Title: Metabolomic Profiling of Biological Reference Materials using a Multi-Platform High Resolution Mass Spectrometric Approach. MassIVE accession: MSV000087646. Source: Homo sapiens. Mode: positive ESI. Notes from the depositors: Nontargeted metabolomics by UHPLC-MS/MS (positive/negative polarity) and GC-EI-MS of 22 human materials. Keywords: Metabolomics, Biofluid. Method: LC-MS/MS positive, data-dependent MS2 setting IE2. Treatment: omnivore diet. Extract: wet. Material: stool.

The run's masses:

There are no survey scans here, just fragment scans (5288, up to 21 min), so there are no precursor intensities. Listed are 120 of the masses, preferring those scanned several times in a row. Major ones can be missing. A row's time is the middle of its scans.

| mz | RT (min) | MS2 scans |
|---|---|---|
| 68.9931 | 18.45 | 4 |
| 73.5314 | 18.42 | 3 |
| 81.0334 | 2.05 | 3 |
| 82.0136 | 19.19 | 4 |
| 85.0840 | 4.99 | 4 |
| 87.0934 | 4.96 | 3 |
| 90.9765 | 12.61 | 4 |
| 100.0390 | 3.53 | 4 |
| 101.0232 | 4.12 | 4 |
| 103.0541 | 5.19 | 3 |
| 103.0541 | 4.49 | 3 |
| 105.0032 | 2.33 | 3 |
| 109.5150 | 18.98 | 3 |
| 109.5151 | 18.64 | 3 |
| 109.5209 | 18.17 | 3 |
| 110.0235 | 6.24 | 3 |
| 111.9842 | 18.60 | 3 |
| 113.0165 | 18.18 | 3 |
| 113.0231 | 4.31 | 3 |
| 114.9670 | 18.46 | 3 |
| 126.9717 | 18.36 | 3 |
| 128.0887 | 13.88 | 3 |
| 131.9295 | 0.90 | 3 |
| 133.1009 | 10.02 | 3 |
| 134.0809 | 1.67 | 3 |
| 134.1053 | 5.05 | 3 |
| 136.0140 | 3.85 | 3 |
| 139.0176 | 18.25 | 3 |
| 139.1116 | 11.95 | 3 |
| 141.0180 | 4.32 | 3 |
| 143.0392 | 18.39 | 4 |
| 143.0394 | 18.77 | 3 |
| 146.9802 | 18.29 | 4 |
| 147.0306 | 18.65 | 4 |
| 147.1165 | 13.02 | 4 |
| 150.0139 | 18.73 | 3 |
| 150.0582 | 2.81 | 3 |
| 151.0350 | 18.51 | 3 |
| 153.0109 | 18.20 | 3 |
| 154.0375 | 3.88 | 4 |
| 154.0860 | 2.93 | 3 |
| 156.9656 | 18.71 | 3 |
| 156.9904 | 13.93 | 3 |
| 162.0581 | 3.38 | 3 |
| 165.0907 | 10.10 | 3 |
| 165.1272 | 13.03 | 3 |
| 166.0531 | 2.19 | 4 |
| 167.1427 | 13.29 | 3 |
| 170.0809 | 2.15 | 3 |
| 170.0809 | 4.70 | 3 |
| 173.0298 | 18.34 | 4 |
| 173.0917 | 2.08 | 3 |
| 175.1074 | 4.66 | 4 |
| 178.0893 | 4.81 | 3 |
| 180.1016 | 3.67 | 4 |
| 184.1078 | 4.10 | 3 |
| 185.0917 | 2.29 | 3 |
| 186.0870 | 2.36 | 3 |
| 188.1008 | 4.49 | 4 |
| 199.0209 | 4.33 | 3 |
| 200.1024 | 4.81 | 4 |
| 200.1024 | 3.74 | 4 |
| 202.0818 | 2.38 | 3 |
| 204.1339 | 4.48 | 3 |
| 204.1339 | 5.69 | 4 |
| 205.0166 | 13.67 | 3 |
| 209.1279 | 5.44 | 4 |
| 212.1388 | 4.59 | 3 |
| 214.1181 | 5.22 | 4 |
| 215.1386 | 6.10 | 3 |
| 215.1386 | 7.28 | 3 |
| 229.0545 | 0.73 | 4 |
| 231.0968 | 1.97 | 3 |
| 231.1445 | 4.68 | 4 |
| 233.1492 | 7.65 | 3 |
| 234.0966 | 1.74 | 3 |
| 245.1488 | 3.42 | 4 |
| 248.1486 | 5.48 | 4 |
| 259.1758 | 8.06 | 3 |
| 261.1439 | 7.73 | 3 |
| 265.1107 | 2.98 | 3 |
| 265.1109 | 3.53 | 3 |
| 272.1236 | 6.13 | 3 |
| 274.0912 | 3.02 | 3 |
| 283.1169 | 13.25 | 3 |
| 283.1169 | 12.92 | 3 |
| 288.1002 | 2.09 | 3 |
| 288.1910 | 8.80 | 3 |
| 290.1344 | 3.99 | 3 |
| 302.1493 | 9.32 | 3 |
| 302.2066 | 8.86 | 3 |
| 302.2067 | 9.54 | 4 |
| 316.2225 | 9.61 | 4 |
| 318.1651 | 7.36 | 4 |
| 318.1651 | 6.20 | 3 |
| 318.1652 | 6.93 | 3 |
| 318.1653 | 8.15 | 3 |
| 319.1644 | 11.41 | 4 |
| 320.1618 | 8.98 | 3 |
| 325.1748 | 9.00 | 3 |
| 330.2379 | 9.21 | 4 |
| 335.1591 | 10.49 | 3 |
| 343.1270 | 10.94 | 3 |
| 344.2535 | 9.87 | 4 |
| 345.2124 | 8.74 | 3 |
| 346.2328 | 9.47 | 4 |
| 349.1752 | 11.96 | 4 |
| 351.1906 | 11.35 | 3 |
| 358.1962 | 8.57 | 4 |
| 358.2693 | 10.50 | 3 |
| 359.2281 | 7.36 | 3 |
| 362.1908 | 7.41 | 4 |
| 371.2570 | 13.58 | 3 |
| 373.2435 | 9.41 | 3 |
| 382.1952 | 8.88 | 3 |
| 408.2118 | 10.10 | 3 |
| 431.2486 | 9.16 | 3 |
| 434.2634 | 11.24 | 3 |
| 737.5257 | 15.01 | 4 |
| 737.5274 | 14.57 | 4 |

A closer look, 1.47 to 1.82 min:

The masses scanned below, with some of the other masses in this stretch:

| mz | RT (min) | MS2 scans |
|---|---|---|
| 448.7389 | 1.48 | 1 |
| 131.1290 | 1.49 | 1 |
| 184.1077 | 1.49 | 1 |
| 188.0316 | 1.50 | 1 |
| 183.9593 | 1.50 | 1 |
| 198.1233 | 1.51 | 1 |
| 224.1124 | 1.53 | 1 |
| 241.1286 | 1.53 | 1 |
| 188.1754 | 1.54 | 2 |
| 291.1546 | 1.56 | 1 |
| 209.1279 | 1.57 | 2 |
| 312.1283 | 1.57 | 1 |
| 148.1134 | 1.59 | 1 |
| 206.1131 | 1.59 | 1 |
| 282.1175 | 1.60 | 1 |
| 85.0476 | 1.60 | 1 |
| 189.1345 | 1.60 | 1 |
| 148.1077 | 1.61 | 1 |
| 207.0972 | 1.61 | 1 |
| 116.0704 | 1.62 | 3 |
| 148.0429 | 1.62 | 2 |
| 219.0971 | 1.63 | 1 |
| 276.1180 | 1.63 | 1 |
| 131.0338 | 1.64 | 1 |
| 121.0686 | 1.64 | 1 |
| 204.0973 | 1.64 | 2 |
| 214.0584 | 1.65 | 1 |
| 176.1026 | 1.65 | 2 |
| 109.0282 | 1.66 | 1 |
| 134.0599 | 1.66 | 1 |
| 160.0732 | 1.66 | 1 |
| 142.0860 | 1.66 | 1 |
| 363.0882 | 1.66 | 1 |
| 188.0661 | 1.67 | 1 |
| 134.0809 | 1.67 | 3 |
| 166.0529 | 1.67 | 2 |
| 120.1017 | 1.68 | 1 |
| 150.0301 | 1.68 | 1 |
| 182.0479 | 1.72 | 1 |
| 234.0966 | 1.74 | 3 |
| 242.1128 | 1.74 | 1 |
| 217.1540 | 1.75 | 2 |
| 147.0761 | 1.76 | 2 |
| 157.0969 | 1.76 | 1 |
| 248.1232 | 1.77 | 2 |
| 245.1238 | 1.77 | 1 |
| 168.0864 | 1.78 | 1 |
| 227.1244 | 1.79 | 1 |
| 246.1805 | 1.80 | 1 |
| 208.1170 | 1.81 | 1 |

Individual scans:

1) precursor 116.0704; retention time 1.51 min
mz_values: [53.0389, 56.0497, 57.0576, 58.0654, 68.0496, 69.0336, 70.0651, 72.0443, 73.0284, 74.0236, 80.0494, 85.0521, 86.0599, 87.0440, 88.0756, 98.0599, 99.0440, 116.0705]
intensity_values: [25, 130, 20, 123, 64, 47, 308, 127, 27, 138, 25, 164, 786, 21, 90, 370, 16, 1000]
Ion formula C5H10NO2+; adduct and structure open.

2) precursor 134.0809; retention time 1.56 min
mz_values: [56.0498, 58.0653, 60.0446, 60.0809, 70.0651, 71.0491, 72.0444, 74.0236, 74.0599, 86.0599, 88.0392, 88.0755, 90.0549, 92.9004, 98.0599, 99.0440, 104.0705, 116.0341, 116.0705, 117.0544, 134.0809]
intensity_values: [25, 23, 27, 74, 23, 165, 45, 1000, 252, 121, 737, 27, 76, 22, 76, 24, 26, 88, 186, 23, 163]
Ion C5H12NO3+, likely [M+H]+ of C5H11NO3; structure open.

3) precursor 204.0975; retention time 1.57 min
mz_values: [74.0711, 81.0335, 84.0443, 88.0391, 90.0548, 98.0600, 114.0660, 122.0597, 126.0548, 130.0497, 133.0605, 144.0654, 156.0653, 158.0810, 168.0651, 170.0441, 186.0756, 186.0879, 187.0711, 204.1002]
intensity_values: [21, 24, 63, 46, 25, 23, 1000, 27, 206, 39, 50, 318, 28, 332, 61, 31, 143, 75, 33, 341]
Ion C7H14N3O4+, likely [M+H]+ of C7H13N3O4; structure open. Likely class: Carboxylic acids and derivatives.

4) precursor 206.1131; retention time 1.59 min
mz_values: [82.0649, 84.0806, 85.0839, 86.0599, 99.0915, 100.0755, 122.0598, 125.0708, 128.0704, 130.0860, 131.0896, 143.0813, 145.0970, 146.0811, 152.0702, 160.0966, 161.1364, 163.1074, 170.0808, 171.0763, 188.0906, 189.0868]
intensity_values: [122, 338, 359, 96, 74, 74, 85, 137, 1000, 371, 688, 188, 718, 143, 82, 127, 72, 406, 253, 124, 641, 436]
Losses from the precursor: NH3 to 189.0868, H2O + NH3 to 171.0763, HNCO to 163.1074. Peaks explained: 189.0868 C7H13N2O4+, 145.0970 C6H13N2O2+, 128.0704 C6H10NO2+. Ion C7H16N3O4+, likely [M+H]+ of C7H15N3O4; structure open. Likely class: Carboxylic acids and derivatives.

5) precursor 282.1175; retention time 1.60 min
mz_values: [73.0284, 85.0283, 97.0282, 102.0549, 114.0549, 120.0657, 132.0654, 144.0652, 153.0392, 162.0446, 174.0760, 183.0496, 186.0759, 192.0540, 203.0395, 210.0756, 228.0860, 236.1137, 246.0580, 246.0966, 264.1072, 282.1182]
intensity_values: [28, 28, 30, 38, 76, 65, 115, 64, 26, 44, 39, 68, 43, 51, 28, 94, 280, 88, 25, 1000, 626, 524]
Fragments: 264.1072 C10H18NO7+, 246.0966 C10H16NO6+, 228.0860 C10H14NO5+. Ion C10H20NO8+, likely [M+H]+ of C10H19NO8; structure open.

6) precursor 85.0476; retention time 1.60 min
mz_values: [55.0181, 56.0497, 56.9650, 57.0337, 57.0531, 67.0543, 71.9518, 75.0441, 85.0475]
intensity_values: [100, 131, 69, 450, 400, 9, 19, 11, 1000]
Losses from the precursor: CO to 57.0531.

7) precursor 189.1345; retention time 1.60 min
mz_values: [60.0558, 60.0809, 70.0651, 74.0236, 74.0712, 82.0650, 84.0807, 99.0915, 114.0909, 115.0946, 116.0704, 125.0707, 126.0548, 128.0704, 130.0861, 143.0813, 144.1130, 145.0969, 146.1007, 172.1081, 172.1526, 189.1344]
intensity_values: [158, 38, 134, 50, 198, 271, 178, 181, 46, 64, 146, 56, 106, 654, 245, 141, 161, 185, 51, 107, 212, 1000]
Ion C7H17N4O2+, likely [M+H]+ of C7H16N4O2; structure open. Likely class: Carboxylic acids and derivatives.

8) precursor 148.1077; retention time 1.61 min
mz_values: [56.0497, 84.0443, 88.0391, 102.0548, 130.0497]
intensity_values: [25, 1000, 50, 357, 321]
Ion formula C5H14N3O2+; adduct and structure open.

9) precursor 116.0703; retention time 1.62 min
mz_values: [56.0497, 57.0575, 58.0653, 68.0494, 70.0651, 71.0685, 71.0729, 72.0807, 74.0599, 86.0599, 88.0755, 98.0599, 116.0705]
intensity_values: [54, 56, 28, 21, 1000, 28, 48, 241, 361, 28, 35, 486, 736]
Ion formula C5H10NO2+; adduct and structure open.

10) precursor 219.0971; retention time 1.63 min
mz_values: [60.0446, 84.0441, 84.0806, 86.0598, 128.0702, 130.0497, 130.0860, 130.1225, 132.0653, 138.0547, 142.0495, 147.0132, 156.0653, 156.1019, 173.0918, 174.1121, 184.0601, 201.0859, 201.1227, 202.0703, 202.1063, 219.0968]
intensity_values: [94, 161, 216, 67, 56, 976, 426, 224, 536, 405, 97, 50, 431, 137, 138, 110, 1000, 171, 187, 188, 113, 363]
Ion C8H15N2O5+, likely [M+H]+ of C8H14N2O5; structure open. Likely class: Carboxylic acids and derivatives.

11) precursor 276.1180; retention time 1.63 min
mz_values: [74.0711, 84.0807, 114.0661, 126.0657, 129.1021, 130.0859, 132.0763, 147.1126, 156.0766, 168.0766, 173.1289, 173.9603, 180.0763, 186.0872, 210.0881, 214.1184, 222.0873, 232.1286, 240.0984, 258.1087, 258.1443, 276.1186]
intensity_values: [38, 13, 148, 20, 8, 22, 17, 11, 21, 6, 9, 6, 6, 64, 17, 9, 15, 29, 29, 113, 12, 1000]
Ion formula C10H18N3O6+; adduct and structure open.

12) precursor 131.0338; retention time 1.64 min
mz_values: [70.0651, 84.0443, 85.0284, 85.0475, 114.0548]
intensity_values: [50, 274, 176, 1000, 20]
Losses from the precursor: CH2O2 to 85.0284. Ion C5H7O4+, likely [M+H]+ of C5H6O4; structure open. Some main peaks are unassigned, so the spectrum may be mixed.

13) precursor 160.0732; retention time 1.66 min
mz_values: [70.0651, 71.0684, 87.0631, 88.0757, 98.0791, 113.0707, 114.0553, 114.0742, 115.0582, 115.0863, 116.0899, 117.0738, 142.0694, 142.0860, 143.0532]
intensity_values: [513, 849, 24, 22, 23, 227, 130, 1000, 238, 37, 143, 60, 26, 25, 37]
Fragments with one fitting formula: 113.0707 C5H9N2O+, 70.0651 C4H8N+. Commonly read as 70.0651 (proline immonium), though other structures fit.

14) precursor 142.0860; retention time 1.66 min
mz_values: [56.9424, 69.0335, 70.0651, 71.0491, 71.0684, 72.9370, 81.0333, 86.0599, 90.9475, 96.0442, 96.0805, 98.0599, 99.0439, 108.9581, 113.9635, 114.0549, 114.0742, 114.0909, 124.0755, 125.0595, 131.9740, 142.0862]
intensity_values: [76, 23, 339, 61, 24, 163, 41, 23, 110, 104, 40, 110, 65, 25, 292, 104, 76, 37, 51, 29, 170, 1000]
Ion formula C7H12NO2+; adduct and structure open.
Chance of each structure:
  Icofungipen, C=C1CC(N)C(C(=O)O)C1 as [M+H]+ (0.11)
  8-azabicyclo[3.2.1]octane-1,2,7-triol, OC1CCC2CC(O)C1(O)N2 as [M+H-H2O]+ (0.09)
  none of these (0.80)

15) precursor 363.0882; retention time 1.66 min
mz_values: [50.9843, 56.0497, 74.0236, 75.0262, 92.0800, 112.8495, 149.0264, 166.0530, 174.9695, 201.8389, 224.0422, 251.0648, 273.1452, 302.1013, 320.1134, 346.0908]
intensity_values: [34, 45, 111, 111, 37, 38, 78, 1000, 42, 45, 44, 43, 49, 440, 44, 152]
[2M+H]+ of C5H11NO4S; best candidate, uncertain: methionine sulfone, CS(=O)(=O)CCC(N)C(=O)O. This ion alone may not settle the call.

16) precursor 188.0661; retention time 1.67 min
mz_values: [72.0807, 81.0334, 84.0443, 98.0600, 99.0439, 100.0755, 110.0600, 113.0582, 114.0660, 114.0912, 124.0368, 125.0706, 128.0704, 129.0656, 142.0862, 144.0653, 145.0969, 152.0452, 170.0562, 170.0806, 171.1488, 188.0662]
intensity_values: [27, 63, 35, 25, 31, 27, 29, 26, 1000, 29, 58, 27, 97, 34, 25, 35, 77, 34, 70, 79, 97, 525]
Ion C6H10N3O4+, likely [M+H]+ of C6H9N3O4; structure open.

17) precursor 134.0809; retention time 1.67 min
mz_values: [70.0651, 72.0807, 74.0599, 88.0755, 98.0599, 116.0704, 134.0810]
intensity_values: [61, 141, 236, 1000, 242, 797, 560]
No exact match. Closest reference: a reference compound, CCCNC(C(=O)O)C(C)O ([M+H]+ 162.1125), shifted by -28.0313 (-C2H4). 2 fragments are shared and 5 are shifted. Likely C5H11NO3, observed as [M+H]+.

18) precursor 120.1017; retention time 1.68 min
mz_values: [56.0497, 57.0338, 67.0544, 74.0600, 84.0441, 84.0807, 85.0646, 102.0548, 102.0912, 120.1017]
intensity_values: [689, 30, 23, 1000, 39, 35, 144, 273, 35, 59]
Ion C5H14NO2+, likely [M+H]+ of C5H13NO2; structure open.
Chance of each structure for C5H13NO2 [M+H]+:
  2-(ethylamino)propane-1,1-diol, CCNC(C)C(O)O (0.35)
  none of these (0.65)

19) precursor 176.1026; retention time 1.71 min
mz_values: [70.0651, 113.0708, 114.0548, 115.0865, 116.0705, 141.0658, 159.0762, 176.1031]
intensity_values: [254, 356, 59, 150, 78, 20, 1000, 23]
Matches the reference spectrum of Citrulline. Formula C6H13N3O3, ion [M+H]+, structure NC(=O)NCCCC(N)C(=O)O. Class: Organic acids and derivatives / Carboxylic acids and derivatives.

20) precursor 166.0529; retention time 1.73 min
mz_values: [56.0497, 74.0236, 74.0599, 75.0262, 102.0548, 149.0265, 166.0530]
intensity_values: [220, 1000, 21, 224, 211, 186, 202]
Fragments: 74.0236 C2H4NO2+, 56.0497 C3H6N+. Neutral formula C5H11NO3S ([M+H]+); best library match Methionine sulfoxide, SMILES C[S+]([O-])CCC(N)C(=O)O. (Organic acids and derivatives > Carboxylic acids and derivatives)

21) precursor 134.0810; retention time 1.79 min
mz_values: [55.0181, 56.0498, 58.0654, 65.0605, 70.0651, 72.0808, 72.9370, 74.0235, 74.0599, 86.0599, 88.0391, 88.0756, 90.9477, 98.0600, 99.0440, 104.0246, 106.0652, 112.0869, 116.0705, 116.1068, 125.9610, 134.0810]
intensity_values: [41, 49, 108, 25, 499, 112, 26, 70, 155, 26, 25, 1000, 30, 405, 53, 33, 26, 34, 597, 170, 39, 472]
Assigned product ions: 116.0705 C5H10NO2+, 98.0600 C5H8NO+, 88.0756 C4H10NO+, 74.0599 C3H8NO+, 72.0808 C4H10N+, 70.0651 C4H8N+. Level 3: related to the [M+H]+ ion of a known compound, CCCNC(C(=O)O)C(C)O, with -C2H4 (-28.0313 Da). (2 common, 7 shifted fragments) Formula C5H11NO3, [M+H]+. Treat the relationship as a lead only.

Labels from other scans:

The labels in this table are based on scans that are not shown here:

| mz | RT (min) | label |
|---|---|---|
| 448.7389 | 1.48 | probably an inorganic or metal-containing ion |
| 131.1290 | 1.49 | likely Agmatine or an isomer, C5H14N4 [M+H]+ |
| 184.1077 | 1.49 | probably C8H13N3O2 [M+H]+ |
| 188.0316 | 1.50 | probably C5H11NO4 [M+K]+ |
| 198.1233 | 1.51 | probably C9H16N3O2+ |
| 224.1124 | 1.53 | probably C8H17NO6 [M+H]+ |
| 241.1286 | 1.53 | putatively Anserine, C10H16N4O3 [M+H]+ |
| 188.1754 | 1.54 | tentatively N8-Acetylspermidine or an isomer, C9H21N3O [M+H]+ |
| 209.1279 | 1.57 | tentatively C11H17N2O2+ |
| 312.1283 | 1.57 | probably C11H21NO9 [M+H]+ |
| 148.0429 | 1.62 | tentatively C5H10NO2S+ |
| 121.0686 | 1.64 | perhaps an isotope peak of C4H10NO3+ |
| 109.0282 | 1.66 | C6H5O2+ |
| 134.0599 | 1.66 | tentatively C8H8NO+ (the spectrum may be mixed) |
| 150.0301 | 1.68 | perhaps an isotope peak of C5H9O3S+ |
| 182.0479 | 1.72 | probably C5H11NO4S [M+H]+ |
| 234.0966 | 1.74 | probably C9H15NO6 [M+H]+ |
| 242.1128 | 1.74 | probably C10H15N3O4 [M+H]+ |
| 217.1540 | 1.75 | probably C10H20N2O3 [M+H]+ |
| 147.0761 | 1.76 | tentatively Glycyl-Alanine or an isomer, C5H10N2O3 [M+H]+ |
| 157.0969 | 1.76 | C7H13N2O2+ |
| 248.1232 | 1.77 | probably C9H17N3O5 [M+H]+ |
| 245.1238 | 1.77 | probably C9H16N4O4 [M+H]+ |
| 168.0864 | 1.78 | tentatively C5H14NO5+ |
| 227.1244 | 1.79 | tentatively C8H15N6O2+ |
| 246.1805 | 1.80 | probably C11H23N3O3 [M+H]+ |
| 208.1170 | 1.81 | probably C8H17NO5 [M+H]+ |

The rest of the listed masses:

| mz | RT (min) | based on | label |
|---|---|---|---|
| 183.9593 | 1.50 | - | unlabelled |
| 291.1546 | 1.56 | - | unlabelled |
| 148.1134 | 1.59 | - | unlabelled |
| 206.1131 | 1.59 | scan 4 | probably C7H15N3O4 [M+H]+ |
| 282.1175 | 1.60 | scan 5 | probably C10H19NO8 [M+H]+ |
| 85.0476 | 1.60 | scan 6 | unlabelled |
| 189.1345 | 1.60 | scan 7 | probably C7H16N4O2 [M+H]+ |
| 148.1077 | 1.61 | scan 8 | C5H14N3O2+ |
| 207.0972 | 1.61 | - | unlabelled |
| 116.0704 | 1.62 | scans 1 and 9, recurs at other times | C5H10NO2+ (perhaps background, or a peak's tail) |
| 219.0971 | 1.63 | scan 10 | probably C8H14N2O5 [M+H]+ |
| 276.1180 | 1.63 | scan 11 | C10H18N3O6+ |
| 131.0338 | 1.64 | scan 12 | probably C5H6O4 [M+H]+ (the spectrum may be mixed) |
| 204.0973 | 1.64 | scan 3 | probably C7H13N3O4 [M+H]+ |
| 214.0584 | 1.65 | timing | probably [M+K]+ of the molecule that gives 176.1026 (putatively Citrulline) |
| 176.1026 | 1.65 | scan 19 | putatively Citrulline, C6H13N3O3 [M+H]+ |
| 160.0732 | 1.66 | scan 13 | unlabelled |
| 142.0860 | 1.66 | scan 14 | C7H12NO2+ |
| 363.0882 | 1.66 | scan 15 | tentatively methionine sulfone, C5H11NO4S [2M+H]+ |
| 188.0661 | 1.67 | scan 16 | probably C6H9N3O4 [M+H]+ |
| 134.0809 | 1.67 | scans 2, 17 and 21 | probably C5H11NO3 [M+H]+ |
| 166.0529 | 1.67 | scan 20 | putatively Methionine sulfoxide, C5H11NO3S [M+H]+ |
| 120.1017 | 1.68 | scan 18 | probably C5H13NO2 [M+H]+ |

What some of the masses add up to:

- At 1.65 min, 2 masses probably come from one molecule, putatively Citrulline (C6H13N3O3): 176.1026 [M+H]+ and 214.0584 [M+K]+.